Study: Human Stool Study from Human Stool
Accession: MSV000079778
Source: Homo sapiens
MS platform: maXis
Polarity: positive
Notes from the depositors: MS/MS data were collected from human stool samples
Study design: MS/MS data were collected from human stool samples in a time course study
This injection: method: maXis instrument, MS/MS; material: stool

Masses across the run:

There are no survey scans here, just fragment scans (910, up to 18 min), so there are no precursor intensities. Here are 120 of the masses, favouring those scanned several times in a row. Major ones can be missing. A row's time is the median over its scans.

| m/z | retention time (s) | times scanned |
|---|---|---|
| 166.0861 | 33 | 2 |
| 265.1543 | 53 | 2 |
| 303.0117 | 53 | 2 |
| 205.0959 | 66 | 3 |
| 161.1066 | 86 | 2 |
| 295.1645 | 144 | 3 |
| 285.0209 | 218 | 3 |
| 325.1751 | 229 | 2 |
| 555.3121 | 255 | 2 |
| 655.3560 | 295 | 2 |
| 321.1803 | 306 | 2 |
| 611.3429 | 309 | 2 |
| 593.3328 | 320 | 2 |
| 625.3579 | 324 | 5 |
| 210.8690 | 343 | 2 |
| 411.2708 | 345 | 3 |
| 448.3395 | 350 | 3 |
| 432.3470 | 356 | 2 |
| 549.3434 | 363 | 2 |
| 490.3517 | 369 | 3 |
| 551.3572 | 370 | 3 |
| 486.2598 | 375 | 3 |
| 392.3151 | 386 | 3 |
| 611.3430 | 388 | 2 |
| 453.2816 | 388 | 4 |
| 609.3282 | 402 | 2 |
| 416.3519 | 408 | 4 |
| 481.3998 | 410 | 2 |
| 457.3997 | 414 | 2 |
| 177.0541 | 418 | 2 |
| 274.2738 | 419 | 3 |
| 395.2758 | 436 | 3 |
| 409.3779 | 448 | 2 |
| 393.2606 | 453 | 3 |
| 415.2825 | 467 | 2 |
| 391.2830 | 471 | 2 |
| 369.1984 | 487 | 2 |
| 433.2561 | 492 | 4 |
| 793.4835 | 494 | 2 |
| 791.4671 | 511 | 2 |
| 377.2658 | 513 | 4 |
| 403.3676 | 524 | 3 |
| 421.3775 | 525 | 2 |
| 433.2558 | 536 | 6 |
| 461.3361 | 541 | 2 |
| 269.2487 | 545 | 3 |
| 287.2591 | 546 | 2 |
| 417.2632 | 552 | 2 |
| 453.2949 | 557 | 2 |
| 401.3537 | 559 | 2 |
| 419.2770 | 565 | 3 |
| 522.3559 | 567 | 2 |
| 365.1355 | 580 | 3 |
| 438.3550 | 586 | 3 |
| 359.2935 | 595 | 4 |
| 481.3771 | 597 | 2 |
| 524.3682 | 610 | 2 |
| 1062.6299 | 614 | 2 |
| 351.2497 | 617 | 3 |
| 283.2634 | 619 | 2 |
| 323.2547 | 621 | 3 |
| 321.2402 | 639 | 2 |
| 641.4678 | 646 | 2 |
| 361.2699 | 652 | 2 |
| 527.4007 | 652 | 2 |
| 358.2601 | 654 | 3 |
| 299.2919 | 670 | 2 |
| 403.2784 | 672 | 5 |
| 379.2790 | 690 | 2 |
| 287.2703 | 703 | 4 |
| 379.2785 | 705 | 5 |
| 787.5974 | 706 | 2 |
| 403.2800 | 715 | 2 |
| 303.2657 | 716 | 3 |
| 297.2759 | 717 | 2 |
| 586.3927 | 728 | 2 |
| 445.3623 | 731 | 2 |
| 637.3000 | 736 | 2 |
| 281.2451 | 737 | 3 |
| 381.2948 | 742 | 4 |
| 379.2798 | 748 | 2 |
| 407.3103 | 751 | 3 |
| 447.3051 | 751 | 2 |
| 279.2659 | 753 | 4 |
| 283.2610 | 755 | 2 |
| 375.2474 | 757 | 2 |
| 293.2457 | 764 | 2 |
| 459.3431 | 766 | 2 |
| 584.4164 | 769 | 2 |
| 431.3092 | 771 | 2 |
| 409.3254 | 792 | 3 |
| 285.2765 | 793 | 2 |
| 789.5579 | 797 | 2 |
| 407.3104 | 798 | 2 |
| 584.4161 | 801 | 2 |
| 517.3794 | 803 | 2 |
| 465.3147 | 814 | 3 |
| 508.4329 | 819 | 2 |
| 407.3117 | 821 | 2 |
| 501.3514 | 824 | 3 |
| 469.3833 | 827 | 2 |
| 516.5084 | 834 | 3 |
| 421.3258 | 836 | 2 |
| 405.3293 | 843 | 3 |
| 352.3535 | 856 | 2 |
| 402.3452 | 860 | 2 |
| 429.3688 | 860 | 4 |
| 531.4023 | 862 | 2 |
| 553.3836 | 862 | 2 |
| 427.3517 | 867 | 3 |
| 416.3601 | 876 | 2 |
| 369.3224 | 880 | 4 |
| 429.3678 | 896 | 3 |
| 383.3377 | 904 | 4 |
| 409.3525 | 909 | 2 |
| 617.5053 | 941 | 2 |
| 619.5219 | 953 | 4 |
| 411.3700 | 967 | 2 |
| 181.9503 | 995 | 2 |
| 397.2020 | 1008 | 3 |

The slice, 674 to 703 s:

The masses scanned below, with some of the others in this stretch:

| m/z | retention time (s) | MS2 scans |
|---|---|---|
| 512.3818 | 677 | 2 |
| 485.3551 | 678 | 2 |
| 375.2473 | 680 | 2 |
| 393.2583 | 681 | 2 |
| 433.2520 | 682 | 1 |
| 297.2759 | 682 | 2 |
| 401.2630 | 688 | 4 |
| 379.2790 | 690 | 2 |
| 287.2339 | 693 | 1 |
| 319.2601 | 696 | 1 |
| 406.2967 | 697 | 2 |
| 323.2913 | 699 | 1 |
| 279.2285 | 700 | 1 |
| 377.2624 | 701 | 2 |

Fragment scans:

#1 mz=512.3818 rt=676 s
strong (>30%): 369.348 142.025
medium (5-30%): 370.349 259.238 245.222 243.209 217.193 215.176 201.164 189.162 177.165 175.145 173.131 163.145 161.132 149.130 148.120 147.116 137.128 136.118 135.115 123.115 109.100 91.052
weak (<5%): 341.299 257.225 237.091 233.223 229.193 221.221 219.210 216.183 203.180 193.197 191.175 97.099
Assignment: Level 3: related to the [M+H]+ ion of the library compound, CC(C)CCCC(C)C1CCC2C3CC=C4CC(OP(=O)(O)OCCN)CCC4(C)C3CCC12C, with +H2 (+2.0157 Da). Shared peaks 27, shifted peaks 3. Ion C29H55NO4P+, neutral C29H54NO4P. The link is tentative.
Peaks: 369.348 = C27H45+ | 257.225 = C19H29+ | 243.209 = C18H27+ | 233.223 = C17H29+ | 229.193 = C17H25+ | 219.210 = C16H27+ | 217.193 = C16H25+ | 215.176 = C16H23+ | 203.180 = C15H23+ | 201.164 = C15H21+ | 189.162 = C14H21+ | 173.131 = C13H17+ | 161.132 = C12H17+ | 149.130 = C11H17+ | 147.116 = C11H15+ | 142.025 = C2H9NO4P+ | 135.115 = C10H15+ | 123.115 = C9H15+ | 109.100 = C8H13+ | 97.099 = C7H13+

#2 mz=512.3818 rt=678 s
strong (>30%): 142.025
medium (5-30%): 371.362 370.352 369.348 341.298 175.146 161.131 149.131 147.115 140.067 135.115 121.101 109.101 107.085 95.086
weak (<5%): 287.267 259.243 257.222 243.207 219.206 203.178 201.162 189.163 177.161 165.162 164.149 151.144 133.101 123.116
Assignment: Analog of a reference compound (CC(C)CCCC(C)C1CCC2C3CC=C4CC(OP(=O)(O)OCCN)CCC4(C)C3CCC12C); mass difference +2.0157, +H2. (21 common, 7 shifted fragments) That gives C29H54NO4P ([M+H]+). The scaffold is a hypothesis.
Peaks: 371.362 = C27H47+ | 369.348 = C27H45+ | 259.243 = C19H31+ | 203.178 = C15H23+ | 201.162 = C15H21+ | 189.163 = C14H21+ | 177.161 = C13H21+ | 175.146 = C13H19+ | 165.162 = C12H21+ | 161.131 = C12H17+ | 149.131 = C11H17+ | 147.115 = C11H15+ | 142.025 = C2H9NO4P+ | 135.115 = C10H15+ | 133.101 = C10H13+ | 123.116 = C9H15+ | 121.101 = C9H13+ | 109.101 = C8H13+ | 107.085 = C8H11+ | 95.086 = C7H11+

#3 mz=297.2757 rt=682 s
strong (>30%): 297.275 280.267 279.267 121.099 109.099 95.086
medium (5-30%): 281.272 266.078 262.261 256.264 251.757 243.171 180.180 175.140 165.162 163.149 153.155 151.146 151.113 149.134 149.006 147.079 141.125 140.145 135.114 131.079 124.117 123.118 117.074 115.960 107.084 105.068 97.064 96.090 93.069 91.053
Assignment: Best ion formula, uncertain: C19H37O2+.
Peaks: 297.275 = precursor | 279.267 = C19H35O+ | 165.162 = C12H21+ | 163.149 = C12H19+ | 151.146 = C11H19+ | 151.113 = C10H15O+ | 141.125 = C9H17O+ | 123.118 = C9H15+ | 121.099 = C9H13+ | 109.099 = C8H13+ | 107.084 = C8H11+ | 105.068 = C8H9+ | 97.064 = C6H9O+ | 95.086 = C7H11+ | 93.069 = C7H9+ | 91.053 = C7H7+

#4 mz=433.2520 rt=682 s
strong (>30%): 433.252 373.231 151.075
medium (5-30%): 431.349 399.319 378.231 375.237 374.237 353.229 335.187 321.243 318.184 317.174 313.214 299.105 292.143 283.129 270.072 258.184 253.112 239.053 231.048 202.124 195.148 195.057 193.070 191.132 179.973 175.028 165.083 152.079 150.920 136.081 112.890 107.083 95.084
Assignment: Best ion formula, uncertain: C23H38NaO6+. This scan alone may not settle the call.

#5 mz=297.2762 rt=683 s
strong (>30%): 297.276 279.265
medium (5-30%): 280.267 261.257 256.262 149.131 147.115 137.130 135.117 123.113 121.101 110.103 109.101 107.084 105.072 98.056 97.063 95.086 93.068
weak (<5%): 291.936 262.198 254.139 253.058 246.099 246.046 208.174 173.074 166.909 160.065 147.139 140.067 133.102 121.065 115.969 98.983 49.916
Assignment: Best ion formula, uncertain: C19H37O2+.
Peaks: 297.276 = precursor | 279.265 = C19H35O+ | 261.257 = C19H33+ | 149.131 = C11H17+ | 147.139 = C8H19O2+ | 147.115 = C11H15+ | 135.117 = C10H15+ | 133.102 = C10H13+ | 121.101 = C9H13+ | 109.101 = C8H13+ | 107.084 = C8H11+ | 97.063 = C6H9O+ | 95.086 = C7H11+ | 93.068 = C7H9+

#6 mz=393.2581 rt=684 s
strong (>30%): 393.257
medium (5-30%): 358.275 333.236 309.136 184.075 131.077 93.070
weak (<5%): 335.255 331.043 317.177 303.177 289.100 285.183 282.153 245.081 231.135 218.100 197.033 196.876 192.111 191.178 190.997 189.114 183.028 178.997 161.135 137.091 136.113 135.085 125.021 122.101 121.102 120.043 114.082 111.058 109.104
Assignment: Precursor loses C2H4O2 to 333.236. Low-mass fragments fit 136.113 C9H14N+, 121.102 C9H13+.

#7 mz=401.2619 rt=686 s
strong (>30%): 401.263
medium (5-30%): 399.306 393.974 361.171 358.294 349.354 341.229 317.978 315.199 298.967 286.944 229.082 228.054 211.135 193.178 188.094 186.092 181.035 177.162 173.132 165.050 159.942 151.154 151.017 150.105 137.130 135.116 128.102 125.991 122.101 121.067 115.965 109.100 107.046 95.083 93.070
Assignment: Best ion formula, uncertain: C23H38NaO4+. This scan alone may not settle the call. Much of the strong signal is not assigned to this ion.

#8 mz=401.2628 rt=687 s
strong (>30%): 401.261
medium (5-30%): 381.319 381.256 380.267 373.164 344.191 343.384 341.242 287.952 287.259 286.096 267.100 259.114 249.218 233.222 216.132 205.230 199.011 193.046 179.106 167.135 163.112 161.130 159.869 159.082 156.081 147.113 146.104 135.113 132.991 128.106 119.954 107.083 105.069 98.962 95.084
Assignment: Best ion formula, uncertain: C23H38NaO4+. This scan alone may not settle the call.

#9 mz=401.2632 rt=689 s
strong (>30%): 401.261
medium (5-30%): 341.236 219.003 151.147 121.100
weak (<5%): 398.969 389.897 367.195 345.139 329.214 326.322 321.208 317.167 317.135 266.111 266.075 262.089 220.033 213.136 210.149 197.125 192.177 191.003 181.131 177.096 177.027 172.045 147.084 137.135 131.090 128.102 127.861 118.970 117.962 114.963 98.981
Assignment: Best ion formula, uncertain: C23H38NaO4+. This scan alone may not settle the call.

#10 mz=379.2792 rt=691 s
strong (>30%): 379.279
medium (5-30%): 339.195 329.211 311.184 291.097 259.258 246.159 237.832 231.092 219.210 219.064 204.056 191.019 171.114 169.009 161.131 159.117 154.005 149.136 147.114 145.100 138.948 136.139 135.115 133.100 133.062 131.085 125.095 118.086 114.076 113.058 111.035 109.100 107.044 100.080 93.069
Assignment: Best ion formula, uncertain: C23H39O4+. This scan alone may not settle the call.

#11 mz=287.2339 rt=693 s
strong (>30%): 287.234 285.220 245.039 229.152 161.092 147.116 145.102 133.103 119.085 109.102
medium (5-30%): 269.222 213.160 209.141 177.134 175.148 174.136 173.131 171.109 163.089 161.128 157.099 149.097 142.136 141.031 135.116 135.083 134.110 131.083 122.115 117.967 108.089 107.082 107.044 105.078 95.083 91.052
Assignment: Best ion formula, uncertain: C20H31O+. Much of the strong signal is not assigned to this ion.

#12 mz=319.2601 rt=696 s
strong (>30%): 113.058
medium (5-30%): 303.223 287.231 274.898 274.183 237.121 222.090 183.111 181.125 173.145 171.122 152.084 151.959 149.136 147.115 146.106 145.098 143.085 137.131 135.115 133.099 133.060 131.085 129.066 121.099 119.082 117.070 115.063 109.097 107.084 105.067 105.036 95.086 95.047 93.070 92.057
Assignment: Best ion formula, uncertain: C21H35O2+.
Peaks: 147.115 = C11H15+ | 143.085 = C11H11+ | 137.131 = C10H17+ | 135.115 = C10H15+ | 133.099 = C10H13+ | 131.085 = C10H11+ | 121.099 = C9H13+ | 117.070 = C9H9+ | 113.058 = C6H9O2+ | 107.084 = C8H11+ | 105.067 = C8H9+ | 95.086 = C7H11+ | 95.047 = C6H7O+ | 93.070 = C7H9+
Possible structures for C21H34O2 [M+H]+ (probability): 3alpha-hydroxy-5alpha-pregnan-20-one, CC(=O)C1CCC2C3CCC4CC(O)CCC4(C)C3CCC12C (12%) | 5alpha-pregnan-20beta-ol-3-one, CC(O)C1CCC2C3CCC4CC(=O)CCC4(C)C3CCC12C (4%) | other (84%)

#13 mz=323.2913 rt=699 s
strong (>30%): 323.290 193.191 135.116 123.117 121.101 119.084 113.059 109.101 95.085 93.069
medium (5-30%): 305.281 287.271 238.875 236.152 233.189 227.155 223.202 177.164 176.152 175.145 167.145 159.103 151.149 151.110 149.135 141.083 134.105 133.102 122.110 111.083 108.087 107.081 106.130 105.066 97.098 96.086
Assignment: Best ion formula, uncertain: C21H39O2+.
Peaks: 323.290 = precursor | 305.281 = C21H37O+ | 287.271 = C21H35+ | 223.202 = C15H27O+ | 177.164 = C13H21+ | 151.149 = C11H19+ | 151.110 = C10H15O+ | 135.116 = C10H15+ | 133.102 = C10H13+ | 123.117 = C9H15+ | 121.101 = C9H13+ | 119.084 = C9H11+ | 113.059 = C6H9O2+ | 109.101 = C8H13+ | 95.085 = C7H11+ | 93.069 = C7H9+

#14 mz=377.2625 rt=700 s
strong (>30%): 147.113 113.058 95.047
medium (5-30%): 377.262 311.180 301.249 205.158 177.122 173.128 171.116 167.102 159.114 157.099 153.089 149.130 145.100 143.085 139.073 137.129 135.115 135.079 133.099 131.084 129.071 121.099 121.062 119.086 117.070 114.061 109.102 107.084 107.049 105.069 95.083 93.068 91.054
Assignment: Low-mass fragments fit 109.102 C8H13+. Ranked ion formulas (unconfirmed): C18H37N2O6+, score 0.19.

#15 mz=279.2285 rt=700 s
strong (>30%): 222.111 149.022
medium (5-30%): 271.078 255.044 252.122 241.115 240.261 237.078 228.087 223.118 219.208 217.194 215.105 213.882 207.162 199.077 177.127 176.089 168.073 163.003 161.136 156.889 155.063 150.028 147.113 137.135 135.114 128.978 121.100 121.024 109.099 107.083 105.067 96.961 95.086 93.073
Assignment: Best ion formula, uncertain: C18H31O2+. This scan alone may not settle the call. Much of the strong signal is not assigned to this ion.

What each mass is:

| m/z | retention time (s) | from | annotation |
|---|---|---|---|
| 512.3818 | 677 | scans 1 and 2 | probably C29H54NO4P [M+H]+ |
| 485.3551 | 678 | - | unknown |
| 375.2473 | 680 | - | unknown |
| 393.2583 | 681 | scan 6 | unknown |
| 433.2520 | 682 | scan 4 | tentatively C23H38NaO6+ |
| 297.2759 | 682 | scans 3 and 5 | tentatively C19H37O2+ |
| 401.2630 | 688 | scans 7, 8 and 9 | tentatively C23H38NaO4+ (the spectrum may be mixed) |
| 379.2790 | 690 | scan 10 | tentatively C23H39O4+ |
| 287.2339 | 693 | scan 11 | tentatively C20H31O+ (the spectrum may be mixed) |
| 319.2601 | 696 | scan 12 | tentatively C21H35O2+ |
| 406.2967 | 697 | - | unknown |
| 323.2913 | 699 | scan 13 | tentatively C21H39O2+ |
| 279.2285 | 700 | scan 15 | tentatively C18H31O2+ (the spectrum may be mixed) |
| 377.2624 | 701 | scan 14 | unknown |